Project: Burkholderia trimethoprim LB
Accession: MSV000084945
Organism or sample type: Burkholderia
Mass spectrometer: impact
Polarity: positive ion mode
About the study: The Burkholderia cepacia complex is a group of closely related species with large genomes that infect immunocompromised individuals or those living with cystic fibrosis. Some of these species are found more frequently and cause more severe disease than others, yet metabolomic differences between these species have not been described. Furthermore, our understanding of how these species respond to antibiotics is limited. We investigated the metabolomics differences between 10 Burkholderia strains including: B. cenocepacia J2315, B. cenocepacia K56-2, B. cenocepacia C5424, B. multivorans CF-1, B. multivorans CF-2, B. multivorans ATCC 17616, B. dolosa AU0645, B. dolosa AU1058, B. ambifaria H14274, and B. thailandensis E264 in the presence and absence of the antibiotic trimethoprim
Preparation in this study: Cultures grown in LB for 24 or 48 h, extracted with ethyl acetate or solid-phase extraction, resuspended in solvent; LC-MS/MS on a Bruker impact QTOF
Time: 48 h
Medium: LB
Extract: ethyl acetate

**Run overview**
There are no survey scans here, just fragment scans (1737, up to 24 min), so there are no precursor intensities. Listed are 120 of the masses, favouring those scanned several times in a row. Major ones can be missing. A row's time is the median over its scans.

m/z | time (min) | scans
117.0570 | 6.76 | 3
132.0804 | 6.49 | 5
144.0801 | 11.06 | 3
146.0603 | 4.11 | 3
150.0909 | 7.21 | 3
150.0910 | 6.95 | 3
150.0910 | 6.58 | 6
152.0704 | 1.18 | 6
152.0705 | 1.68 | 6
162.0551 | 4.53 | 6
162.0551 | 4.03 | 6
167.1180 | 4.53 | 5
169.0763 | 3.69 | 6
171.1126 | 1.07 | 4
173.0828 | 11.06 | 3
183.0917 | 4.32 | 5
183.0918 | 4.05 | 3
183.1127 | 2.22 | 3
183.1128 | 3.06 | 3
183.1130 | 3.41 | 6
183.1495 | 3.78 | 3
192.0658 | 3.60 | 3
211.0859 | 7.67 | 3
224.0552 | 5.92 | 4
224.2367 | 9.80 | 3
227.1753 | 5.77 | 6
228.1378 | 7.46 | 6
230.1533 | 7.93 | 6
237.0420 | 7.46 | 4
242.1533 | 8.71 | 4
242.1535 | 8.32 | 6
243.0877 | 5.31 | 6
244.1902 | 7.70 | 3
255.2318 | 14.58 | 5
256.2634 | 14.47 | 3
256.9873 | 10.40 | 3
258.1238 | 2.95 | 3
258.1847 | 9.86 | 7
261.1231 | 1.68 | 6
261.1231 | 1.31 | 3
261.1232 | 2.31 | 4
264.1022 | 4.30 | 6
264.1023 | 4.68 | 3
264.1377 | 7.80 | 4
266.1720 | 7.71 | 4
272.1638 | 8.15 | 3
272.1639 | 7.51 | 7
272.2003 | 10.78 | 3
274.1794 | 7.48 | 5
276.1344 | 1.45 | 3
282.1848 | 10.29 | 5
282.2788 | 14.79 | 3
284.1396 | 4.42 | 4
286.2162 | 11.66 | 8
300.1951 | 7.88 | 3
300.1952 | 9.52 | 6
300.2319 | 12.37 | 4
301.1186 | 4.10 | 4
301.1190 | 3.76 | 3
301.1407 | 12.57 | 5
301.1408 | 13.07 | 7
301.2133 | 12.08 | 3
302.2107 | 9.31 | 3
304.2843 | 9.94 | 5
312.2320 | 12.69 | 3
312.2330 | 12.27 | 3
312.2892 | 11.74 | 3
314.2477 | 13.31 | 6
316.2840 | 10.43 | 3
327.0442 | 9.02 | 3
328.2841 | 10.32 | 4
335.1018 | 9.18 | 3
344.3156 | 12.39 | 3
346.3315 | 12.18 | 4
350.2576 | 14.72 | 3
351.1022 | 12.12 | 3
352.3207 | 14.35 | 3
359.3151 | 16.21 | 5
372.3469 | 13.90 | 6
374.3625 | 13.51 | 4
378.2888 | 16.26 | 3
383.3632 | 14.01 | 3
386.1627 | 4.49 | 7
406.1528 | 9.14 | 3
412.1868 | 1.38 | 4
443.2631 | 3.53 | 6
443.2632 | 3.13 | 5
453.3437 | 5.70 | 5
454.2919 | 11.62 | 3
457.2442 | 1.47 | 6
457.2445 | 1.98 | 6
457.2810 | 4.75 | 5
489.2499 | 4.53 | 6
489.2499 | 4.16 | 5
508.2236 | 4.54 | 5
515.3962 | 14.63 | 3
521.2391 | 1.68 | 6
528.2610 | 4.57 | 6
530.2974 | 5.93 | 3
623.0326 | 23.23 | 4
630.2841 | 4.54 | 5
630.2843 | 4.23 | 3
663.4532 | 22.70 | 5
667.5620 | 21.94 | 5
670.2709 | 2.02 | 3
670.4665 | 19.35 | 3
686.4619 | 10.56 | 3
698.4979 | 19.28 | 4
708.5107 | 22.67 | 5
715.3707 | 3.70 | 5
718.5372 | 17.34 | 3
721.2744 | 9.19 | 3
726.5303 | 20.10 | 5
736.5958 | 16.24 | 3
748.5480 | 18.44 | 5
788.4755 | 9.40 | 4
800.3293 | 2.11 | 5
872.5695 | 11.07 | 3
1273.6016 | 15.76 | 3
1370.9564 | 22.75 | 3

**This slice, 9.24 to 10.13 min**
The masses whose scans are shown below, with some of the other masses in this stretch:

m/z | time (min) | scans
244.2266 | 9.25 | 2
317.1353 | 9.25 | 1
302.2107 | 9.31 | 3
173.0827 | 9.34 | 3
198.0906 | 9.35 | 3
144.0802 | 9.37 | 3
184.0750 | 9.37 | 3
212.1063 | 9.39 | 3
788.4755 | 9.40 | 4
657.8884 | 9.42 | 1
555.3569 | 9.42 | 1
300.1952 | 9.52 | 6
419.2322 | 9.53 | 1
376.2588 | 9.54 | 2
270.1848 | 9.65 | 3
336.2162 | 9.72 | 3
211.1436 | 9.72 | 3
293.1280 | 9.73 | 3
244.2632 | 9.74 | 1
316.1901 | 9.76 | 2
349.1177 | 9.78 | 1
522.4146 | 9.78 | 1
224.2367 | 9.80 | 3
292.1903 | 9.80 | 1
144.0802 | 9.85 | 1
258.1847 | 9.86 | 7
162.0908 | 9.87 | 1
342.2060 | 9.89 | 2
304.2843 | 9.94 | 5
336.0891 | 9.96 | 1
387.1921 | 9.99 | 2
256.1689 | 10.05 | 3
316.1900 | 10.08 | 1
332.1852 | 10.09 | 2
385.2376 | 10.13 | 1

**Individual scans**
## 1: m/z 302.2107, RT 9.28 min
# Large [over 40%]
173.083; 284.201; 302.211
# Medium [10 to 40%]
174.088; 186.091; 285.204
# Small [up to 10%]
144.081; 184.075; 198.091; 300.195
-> Likely formula C19H27NO2 ([M+H]+, ion C19H28NO2+). Likely class: Quinolines and derivatives.
Chance of each structure for C19H27NO2 [M+H]+: CCCCCCCCCc1c(C)c(O)c2ccccc2[n+]1[O-] (0.26); Cc1c(CCCCCCCCCO)[nH]c2ccccc2c1=O (in silico) (0.04); other (0.70)
Fragment ions: 302.211: precursor; 284.201: C19H26NO+; 186.091: C12H12NO+; 173.083: C11H11NO+•; 144.081: C10H10N+

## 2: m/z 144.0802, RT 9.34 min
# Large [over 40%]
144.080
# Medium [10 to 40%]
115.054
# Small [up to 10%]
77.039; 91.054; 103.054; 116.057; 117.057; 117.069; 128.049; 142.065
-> Ion formula C10H10N+; adduct and structure open.
Fragment ions: 144.080: precursor; 128.049: C9H6N+; 117.057: C8H7N+•; 115.054: C9H7+; 103.054: C8H7+; 91.054: C7H7+; 77.039: C6H5+

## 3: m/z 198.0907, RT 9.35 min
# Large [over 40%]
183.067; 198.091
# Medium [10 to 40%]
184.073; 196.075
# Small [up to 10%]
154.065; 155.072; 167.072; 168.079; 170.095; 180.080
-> Likely formula C13H11NO ([M+H]+, ion C13H12NO+).
Fragment ions: 198.091: precursor; 183.067: C12H9NO+•; 180.080: C13H10N+; 154.065: C11H8N+

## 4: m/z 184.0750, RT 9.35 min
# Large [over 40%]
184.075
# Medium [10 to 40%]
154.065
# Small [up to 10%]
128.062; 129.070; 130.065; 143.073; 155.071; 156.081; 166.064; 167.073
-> Ion formula C12H10NO+; adduct and structure open.
Fragment ions: 184.075: precursor; 167.073: C12H9N+•; 166.064: C12H8N+; 156.081: C11H10N+; 154.065: C11H8N+; 143.073: C10H9N+•; 130.065: C9H8N+; 129.070: C10H9+; 128.062: C10H8+•

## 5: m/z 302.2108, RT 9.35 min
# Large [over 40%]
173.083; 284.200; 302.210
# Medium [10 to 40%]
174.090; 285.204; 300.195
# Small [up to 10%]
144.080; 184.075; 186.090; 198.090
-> Likely formula C19H27NO2 ([M+H]+, ion C19H28NO2+).
Chance of each structure for C19H27NO2 [M+H]+: CCCCCCCCCc1c(C)c(O)c2ccccc2[n+]1[O-] (0.26); Cc1c(CCCCCCCCCO)[nH]c2ccccc2c1=O (in silico) (0.04); other (0.70)
Fragment ions: 302.210: precursor; 284.200: C19H26NO+; 173.083: C11H11NO+•; 144.080: C10H10N+

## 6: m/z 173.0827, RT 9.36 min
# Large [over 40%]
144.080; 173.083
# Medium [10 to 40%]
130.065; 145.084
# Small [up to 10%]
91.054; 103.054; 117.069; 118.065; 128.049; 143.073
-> Low-mass fragments fit 144.080 C10H10N+, 130.065 C9H8N+, 117.069 C9H9+.

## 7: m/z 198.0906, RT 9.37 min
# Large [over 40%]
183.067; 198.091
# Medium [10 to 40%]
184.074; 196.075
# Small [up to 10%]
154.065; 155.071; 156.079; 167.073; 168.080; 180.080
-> Ion formula C13H12NO+; adduct and structure open.
Fragment ions: 198.091: precursor; 183.067: C12H9NO+•; 180.080: C13H10N+; 168.080: C12H10N+; 167.073: C12H9N+•; 154.065: C11H8N+

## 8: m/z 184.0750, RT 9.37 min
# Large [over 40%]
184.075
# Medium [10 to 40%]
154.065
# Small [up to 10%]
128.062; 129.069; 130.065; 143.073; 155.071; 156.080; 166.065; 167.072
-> Ion formula C12H10NO+; adduct and structure open.
Fragment ions: 184.075: precursor; 167.072: C12H9N+•; 166.065: C12H8N+; 156.080: C11H10N+; 154.065: C11H8N+; 143.073: C10H9N+•; 130.065: C9H8N+; 129.069: C10H9+; 128.062: C10H8+•

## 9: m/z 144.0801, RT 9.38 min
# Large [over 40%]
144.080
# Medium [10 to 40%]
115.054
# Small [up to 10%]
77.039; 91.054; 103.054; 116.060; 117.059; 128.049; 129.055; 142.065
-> Ion formula C10H10N+; adduct and structure open.
Fragment ions: 144.080: precursor; 128.049: C9H6N+; 115.054: C9H7+; 103.054: C8H7+; 91.054: C7H7+; 77.039: C6H5+

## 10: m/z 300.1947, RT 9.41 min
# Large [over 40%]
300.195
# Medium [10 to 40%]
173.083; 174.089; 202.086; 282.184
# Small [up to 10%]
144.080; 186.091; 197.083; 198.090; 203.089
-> Likely formula C19H25NO2 ([M+H]+, ion C19H26NO2+).
Chance of each structure for C19H25NO2 [M+H]+: CCCCCCC=CCc1c(C)c(O)c2ccccc2[n+]1[O-] (0.15); 2-[(E)-1-hydroxynon-2-enyl]-3-methyl-1H-quinolin-4-one, CCCCCCC=CC(O)c1[nH]c2ccccc2c(=O)c1C (0.06); CCCCCCC1OC1Cc1[nH]c2ccccc2c(=O)c1C (in silico) (0.03); CCCCCCCC(=O)Cc1[nH]c2ccccc2c(=O)c1C (in silico) (0.03); other (0.73)
Fragment ions: 300.195: precursor; 282.184: C19H24NO+; 202.086: C12H12NO2+; 197.083: C13H11NO+•; 186.091: C12H12NO+; 173.083: C11H11NO+•; 144.080: C10H10N+

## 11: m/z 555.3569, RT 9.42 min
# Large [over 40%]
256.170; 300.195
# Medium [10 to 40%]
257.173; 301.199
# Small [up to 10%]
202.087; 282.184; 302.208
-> Candidate ion formulas, none certain: C28H51N4O5S+ 0.22.

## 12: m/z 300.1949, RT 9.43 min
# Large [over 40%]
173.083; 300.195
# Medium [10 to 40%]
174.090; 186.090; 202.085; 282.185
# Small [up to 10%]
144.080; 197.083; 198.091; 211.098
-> Ion formula C19H26NO2+; adduct and structure open.
Fragment ions: 300.195: precursor; 282.185: C19H24NO+; 202.085: C12H12NO2+; 198.091: C13H12NO+; 197.083: C13H11NO+•; 186.090: C12H12NO+; 173.083: C11H11NO+•; 144.080: C10H10N+

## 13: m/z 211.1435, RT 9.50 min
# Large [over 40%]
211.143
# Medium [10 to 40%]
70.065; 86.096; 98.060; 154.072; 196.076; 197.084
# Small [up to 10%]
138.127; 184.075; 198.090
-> Best ion formula, uncertain: C11H19N2O2+.

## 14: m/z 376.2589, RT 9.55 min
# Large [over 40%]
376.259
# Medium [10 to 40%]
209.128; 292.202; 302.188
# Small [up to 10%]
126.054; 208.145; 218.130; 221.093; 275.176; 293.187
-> [M+H]+ of C21H33N3O3; best candidate, uncertain: CC(C)(C)C(=O)Nc1cc(NC(=O)C(C)(C)C)cc(NC(=O)C(C)(C)C)c1.
Chance of each structure for C21H33N3O3 [M+H]+: CC(C)(C)C(=O)Nc1cc(NC(=O)C(C)(C)C)cc(NC(=O)C(C)(C)C)c1 (0.69); other (0.31)
Fragment ions: 376.259: precursor; 293.187: C16H25N2O3+; 292.202: C16H26N3O2+; 275.176: C16H23N2O2+; 209.128: C11H17N2O2+; 208.145: C11H18N3O+; 126.054: C6H8NO2+

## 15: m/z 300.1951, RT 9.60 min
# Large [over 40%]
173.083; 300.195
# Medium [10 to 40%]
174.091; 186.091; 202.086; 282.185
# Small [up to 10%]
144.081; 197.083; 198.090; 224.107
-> Likely formula C19H25NO2 ([M+H]+, ion C19H26NO2+). Likely class: Quinolines and derivatives.
Chance of each structure for C19H25NO2 [M+H]+: CCCCCCC=CCc1c(C)c(O)c2ccccc2[n+]1[O-] (0.15); 2-[(E)-1-hydroxynon-2-enyl]-3-methyl-1H-quinolin-4-one, CCCCCCC=CC(O)c1[nH]c2ccccc2c(=O)c1C (0.06); CCCCCCC1OC1Cc1[nH]c2ccccc2c(=O)c1C (in silico) (0.03); CCCCCCCC(=O)Cc1[nH]c2ccccc2c(=O)c1C (in silico) (0.03); other (0.73)
Fragment ions: 300.195: precursor; 282.185: C19H24NO+; 202.086: C12H12NO2+; 198.090: C13H12NO+; 197.083: C13H11NO+•; 186.091: C12H12NO+; 174.091: C11H12NO+; 173.083: C11H11NO+•; 144.081: C10H10N+

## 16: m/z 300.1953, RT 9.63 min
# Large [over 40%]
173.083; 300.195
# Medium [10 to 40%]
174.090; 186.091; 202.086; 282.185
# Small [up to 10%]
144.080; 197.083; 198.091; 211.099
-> Likely formula C19H25NO2 ([M+H]+, ion C19H26NO2+).
Chance of each structure for C19H25NO2 [M+H]+: CCCCCCC=CCc1c(C)c(O)c2ccccc2[n+]1[O-] (0.15); 2-[(E)-1-hydroxynon-2-enyl]-3-methyl-1H-quinolin-4-one, CCCCCCC=CC(O)c1[nH]c2ccccc2c(=O)c1C (0.06); CCCCCCC1OC1Cc1[nH]c2ccccc2c(=O)c1C (in silico) (0.03); CCCCCCCC(=O)Cc1[nH]c2ccccc2c(=O)c1C (in silico) (0.03); other (0.73)
Fragment ions: 300.195: precursor; 282.185: C19H24NO+; 202.086: C12H12NO2+; 198.091: C13H12NO+; 197.083: C13H11NO+•; 186.091: C12H12NO+; 174.090: C11H12NO+; 173.083: C11H11NO+•; 144.080: C10H10N+

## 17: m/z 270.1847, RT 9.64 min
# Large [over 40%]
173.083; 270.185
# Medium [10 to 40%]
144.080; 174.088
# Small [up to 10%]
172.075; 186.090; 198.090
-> Likely formula C18H23NO ([M+H]+, ion C18H24NO+). Likely class: Quinolines and derivatives.
Fragment ions: 270.185: precursor; 173.083: C11H11NO+•; 172.075: C11H10NO+; 144.080: C10H10N+

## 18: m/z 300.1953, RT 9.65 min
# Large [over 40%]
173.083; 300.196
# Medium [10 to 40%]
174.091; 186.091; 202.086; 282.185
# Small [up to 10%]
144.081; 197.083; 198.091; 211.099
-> Likely formula C19H25NO2 ([M+H]+, ion C19H26NO2+).
Chance of each structure for C19H25NO2 [M+H]+: CCCCCCC=CCc1c(C)c(O)c2ccccc2[n+]1[O-] (0.15); 2-[(E)-1-hydroxynon-2-enyl]-3-methyl-1H-quinolin-4-one, CCCCCCC=CC(O)c1[nH]c2ccccc2c(=O)c1C (0.06); CCCCCCC1OC1Cc1[nH]c2ccccc2c(=O)c1C (in silico) (0.03); CCCCCCCC(=O)Cc1[nH]c2ccccc2c(=O)c1C (in silico) (0.03); other (0.73)
Fragment ions: 300.196: precursor; 282.185: C19H24NO+; 202.086: C12H12NO2+; 198.091: C13H12NO+; 197.083: C13H11NO+•; 186.091: C12H12NO+; 174.091: C11H12NO+; 173.083: C11H11NO+•; 144.081: C10H10N+

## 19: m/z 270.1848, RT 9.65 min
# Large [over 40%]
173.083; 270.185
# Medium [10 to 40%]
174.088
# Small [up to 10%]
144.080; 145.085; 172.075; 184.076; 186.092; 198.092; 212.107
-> Likely formula C18H23NO ([M+H]+, ion C18H24NO+). Likely class: Quinolines and derivatives.
Fragment ions: 270.185: precursor; 212.107: C14H14NO+; 198.092: C13H12NO+; 186.092: C12H12NO+; 184.076: C12H10NO+; 173.083: C11H11NO+•; 172.075: C11H10NO+; 144.080: C10H10N+

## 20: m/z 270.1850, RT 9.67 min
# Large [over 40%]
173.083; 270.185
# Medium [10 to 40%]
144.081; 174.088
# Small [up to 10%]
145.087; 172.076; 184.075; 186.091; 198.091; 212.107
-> Likely formula C18H23NO ([M+H]+, ion C18H24NO+).
Fragment ions: 270.185: precursor; 212.107: C14H14NO+; 198.091: C13H12NO+; 186.091: C12H12NO+; 184.075: C12H10NO+; 173.083: C11H11NO+•; 172.076: C11H10NO+; 144.081: C10H10N+

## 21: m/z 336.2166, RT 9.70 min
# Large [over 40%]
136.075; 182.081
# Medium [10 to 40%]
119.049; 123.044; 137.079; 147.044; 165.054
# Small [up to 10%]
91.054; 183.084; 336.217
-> Neutral formula C19H29NO4 ([M+H]+); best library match C10:0 N-Acyl Tyrosine, SMILES CCCCCCCCCC(=O)NC(Cc1ccc(O)cc1)C(=O)O.
Fragment ions: 336.217: precursor; 182.081: C9H12NO3+; 165.054: C9H9O3+; 147.044: C9H7O2+; 136.075: C8H10NO+ tyrosine immonium; 123.044: C7H7O2+; 119.049: C8H7O+; 91.054: C7H7+ benzyl/tropylium

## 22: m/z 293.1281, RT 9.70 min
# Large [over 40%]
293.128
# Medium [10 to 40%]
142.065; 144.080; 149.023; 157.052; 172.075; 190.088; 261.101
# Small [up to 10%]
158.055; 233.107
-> Likely formula C18H16N2O2 ([M+H]+, ion C18H17N2O2+).
Fragment ions: 293.128: precursor; 233.107: C16H13N2+; 172.075: C11H10NO+; 157.052: C10H7NO+•; 144.080: C10H10N+; 142.065: C10H8N+

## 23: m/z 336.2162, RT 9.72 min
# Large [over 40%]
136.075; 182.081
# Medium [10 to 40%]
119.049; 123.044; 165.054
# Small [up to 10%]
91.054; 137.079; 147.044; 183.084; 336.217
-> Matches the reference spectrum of C10:0 N-Acyl Tyrosine. Formula C19H29NO4, ion [M+H]+, structure CCCCCCCCCC(=O)NC(Cc1ccc(O)cc1)C(=O)O.
Fragment ions: 336.217: precursor; 182.081: C9H12NO3+; 165.054: C9H9O3+; 147.044: C9H7O2+; 136.075: C8H10NO+ tyrosine immonium; 123.044: C7H7O2+; 119.049: C8H7O+; 91.054: C7H7+ benzyl/tropylium

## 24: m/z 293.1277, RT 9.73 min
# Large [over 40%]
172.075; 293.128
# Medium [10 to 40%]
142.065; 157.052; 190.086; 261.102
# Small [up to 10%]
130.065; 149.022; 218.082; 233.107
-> Likely formula C18H16N2O2 ([M+H]+, ion C18H17N2O2+).
Fragment ions: 293.128: precursor; 261.102: C17H13N2O+; 233.107: C16H13N2+; 190.086: C11H12NO2+; 172.075: C11H10NO+; 157.052: C10H7NO+•; 142.065: C10H8N+; 130.065: C9H8N+

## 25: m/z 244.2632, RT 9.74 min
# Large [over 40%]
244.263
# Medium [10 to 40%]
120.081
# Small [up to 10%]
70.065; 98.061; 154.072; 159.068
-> Best ion formula, uncertain: C15H34NO+.

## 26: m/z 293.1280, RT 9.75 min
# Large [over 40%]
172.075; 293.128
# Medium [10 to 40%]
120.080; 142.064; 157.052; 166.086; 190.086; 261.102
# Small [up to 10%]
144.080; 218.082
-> Likely formula C18H16N2O2 ([M+H]+, ion C18H17N2O2+).
Fragment ions: 293.128: precursor; 261.102: C17H13N2O+; 190.086: C11H12NO2+; 172.075: C11H10NO+; 166.086: C9H12NO2+; 157.052: C10H7NO+•; 144.080: C10H10N+; 142.064: C10H8N+; 120.080: C8H10N+

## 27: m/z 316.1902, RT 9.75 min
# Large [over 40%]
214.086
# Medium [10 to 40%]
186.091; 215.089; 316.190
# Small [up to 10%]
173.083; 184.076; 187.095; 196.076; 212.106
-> Likely formula C19H25NO3 ([M+H]+, ion C19H26NO3+).
Fragment ions: 316.190: precursor; 214.086: C13H12NO2+; 186.091: C12H12NO+

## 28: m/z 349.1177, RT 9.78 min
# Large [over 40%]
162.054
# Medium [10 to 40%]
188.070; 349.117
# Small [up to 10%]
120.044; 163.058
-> [M+H]+ of C20H16N2O4; best candidate, uncertain: CC(c1c(O)c2ccccc2[nH]c1=O)c1c(O)c2ccccc2[nH]c1=O.
Chance of each structure for C20H16N2O4 [M+H]+: CC(c1c(O)c2ccccc2[nH]c1=O)c1c(O)c2ccccc2[nH]c1=O (0.62); other (0.38)
Fragment ions: 349.117: precursor; 188.070: C11H10NO2+; 162.054: C9H8NO2+; 120.044: C7H6NO+

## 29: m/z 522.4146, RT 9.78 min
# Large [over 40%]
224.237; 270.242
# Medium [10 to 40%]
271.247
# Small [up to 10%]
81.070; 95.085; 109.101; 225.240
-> Candidate ion formulas, none certain: C31H56NO5+ 0.87. Under C31H56NO5+: fragment formulas: 270.242 C16H32NO2+, 224.237 C15H30N+, 95.085 C7H11+.

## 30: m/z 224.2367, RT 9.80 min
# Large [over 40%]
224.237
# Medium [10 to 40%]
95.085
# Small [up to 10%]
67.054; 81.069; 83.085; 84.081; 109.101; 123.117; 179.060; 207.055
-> Ion formula C15H30N+; adduct and structure open.
Fragment ions: 224.237: precursor; 123.117: C9H15+; 109.101: C8H13+; 95.085: C7H11+; 84.081: C5H10N+; 83.085: C6H11+; 81.069: C6H9+; 67.054: C5H7+

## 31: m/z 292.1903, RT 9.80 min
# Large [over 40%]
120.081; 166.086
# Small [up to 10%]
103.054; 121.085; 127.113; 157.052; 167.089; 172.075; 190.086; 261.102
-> Likely Phe-C8:0, CCCCCCCC(=O)NC(Cc1ccccc1)C(=O)O (C17H25NO3, [M+H]+).
Chance of each structure for C17H25NO3 [M+H]+: Phe-C8:0, CCCCCCCC(=O)NC(Cc1ccccc1)C(=O)O (0.70); other (0.30)
Fragment ions: 190.086: C11H12NO2+; 166.086: C9H12NO2+; 127.113: C8H15O+; 120.081: C8H10N+ phenylalanine immonium; 103.054: C8H7+

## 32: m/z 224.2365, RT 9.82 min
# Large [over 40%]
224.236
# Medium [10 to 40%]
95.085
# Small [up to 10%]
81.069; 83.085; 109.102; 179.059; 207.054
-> Ion formula C15H30N+; adduct and structure open.
Fragment ions: 224.236: precursor; 109.102: C8H13+; 95.085: C7H11+; 83.085: C6H11+; 81.069: C6H9+

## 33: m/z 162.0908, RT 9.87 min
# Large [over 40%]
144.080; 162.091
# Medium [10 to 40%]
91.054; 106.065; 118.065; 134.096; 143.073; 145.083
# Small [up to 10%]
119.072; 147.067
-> Likely formula C10H11NO ([M+H]+, ion C10H12NO+).
Chance of each structure for C10H11NO [M+H]+: Dereplicator Identification - Pediculine, CC1C=C(CO)c2ccncc21 (0.15); 3-methyl-3,4-dihydro-1H-quinolin-2-one, CC1Cc2ccccc2NC1=O (0.03); other (0.82)
Fragment ions: 162.091: precursor; 144.080: C10H10N+; 143.073: C10H9N+•; 134.096: C9H12N+; 118.065: C8H8N+; 106.065: C7H8N+; 91.054: C7H7+

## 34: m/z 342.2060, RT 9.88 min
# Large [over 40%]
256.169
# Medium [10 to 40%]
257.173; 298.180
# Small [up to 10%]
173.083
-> Best ion formula, uncertain: C21H28NO3+.
Fragment ions: 298.180: C19H24NO2+; 256.169: C17H22NO+

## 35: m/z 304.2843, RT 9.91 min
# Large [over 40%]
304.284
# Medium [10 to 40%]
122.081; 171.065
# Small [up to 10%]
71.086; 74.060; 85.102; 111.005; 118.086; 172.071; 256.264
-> [M+H]+ of C17H37NO3; a weak lead is N,N-bis(2-hydroxyethyl)tridecan-1-amine oxide, CCCCCCCCCCCCC[N+]([O-])(CCO)CCO or something close to it.
Fragment ions: 304.284: precursor; 256.264: C16H34NO+; 122.081: C4H12NO3+; 118.086: C5H12NO2+; 85.102: C6H13+; 74.060: C3H8NO+; 71.086: C5H11+

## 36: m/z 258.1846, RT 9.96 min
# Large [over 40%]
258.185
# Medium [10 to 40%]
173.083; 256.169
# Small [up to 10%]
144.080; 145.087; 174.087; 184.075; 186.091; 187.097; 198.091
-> Likely HMHQ, CCCCCCCc1[nH]c2ccccc2c(=O)c1C (C17H23NO, [M+H]+). Likely class: Quinolines and derivatives.
Chance of each structure for C17H23NO [M+H]+: HMHQ, CCCCCCCc1[nH]c2ccccc2c(=O)c1C (0.82); other (0.18)
Fragment ions: 258.185: precursor; 186.091: C12H12NO+; 173.083: C11H11NO+•; 144.080: C10H10N+

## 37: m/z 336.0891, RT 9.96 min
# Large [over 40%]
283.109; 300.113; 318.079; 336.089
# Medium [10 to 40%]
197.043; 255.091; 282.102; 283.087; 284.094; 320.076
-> Likely formula C19H14ClN3O ([M+H]+, ion C19H15ClN3O+).
Fragment ions: 336.089: precursor; 318.079: C19H13ClN3+; 300.113: C19H14N3O+; 283.109: C19H13N3+•; 283.087: C16H14ClN3+•; 282.102: C19H12N3+; 255.091: C18H11N2+

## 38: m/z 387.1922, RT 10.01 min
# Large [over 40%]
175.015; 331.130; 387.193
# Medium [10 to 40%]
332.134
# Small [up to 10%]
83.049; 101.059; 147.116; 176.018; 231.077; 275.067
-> Best ion formula, uncertain: C21H27N2O5+.

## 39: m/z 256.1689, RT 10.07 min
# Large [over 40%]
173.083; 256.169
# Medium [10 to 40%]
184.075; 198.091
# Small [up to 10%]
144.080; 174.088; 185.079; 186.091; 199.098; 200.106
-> Candidate ion formulas, none certain: C17H22NO+ 0.87. If right, neutral C17H21NO, [M+H]+. Under C17H22NO+: assigned ions: 200.106 C13H14NO+, 198.091 C13H12NO+, 186.091 C12H12NO+, 184.075 C12H10NO+, 144.080 C10H10N+.

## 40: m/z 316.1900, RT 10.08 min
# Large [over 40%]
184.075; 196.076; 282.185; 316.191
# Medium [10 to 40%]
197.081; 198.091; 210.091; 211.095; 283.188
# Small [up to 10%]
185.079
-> Candidate ion formulas, none certain: C19H26NO3+ 0.87. If right, neutral C19H25NO3, [M+H]+. Under C19H26NO3+: assigned product ions: 198.091 C13H12NO+, 184.075 C12H10NO+.

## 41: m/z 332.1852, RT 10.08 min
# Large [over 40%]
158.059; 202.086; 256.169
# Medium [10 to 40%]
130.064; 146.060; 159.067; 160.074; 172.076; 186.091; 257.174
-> Level 4: C19H26NO4+.
Fragment ions: 256.169: C17H22NO+; 202.086: C12H12NO2+; 186.091: C12H12NO+; 172.076: C11H10NO+; 159.067: C10H9NO+•; 158.059: C10H8NO+; 146.060: C9H8NO+; 130.064: C9H8N+

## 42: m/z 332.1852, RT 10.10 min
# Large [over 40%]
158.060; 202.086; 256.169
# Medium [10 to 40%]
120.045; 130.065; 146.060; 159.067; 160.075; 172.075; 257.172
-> Candidate ion formulas, none certain: C19H26NO4+ 0.84. Under C19H26NO4+: fragments: 256.169 C17H22NO+, 202.086 C12H12NO2+, 172.075 C11H10NO+, 160.075 C10H10NO+, 158.060 C10H8NO+.

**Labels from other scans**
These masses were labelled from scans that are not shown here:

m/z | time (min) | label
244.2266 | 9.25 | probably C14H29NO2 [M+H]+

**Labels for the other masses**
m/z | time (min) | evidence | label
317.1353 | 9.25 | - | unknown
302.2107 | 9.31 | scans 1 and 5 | probably C19H27NO2 [M+H]+
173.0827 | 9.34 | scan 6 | unknown
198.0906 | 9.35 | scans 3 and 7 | probably C13H11NO [M+H]+
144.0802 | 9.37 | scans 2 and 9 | C10H10N+
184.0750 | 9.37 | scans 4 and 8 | C12H10NO+
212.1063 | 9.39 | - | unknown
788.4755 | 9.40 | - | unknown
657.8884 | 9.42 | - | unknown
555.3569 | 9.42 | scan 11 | unknown
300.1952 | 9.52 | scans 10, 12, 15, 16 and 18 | probably C19H25NO2 [M+H]+
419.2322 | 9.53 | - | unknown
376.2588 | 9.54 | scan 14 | tentatively CC(C)(C)C(=O)Nc1cc(NC(=O)C(C)(C)C)cc(NC(=O)C(C)(C)C)c1, C21H33N3O3 [M+H]+, usually a lab contaminant
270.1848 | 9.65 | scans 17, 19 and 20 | probably C18H23NO [M+H]+
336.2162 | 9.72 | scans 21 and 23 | putatively C10:0 N-Acyl Tyrosine, C19H29NO4 [M+H]+
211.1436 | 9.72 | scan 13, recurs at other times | tentatively C11H19N2O2+ (perhaps background, or a peak's tail)
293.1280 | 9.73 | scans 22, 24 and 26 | probably C18H16N2O2 [M+H]+
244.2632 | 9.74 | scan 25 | tentatively C15H34NO+
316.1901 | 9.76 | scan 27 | probably C19H25NO3 [M+H]+
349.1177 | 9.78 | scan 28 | tentatively CC(c1c(O)c2ccccc2[nH]c1=O)c1c(O)c2ccccc2[nH]c1=O, C20H16N2O4 [M+H]+
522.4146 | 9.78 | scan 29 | unknown
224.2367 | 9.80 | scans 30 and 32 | C15H30N+
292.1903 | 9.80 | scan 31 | likely Phe-C8:0, C17H25NO3 [M+H]+
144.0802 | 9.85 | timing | probably [M+H-H2O]+ of the molecule that gives 162.0908 (C10H11NO)
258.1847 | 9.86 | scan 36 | likely HMHQ, C17H23NO [M+H]+
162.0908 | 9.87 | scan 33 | probably C10H11NO [M+H]+
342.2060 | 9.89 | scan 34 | tentatively C21H28NO3+
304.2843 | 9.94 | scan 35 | tentatively N,N-bis(2-hydroxyethyl)tridecan-1-amine oxide or an isomer, C17H37NO3 [M+H]+, usually a lab contaminant
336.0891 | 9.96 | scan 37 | probably C19H14ClN3O [M+H]+
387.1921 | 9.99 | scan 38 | tentatively C21H27N2O5+
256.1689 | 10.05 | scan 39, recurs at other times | unknown (perhaps background, or a peak's tail)
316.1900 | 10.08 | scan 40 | unknown
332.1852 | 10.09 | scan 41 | C19H26NO4+
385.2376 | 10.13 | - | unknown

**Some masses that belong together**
- At 9.87 min, 2 masses probably come from one molecule, C10H11NO: 162.0908 [M+H]+ and 144.0802 [M+H-H2O]+.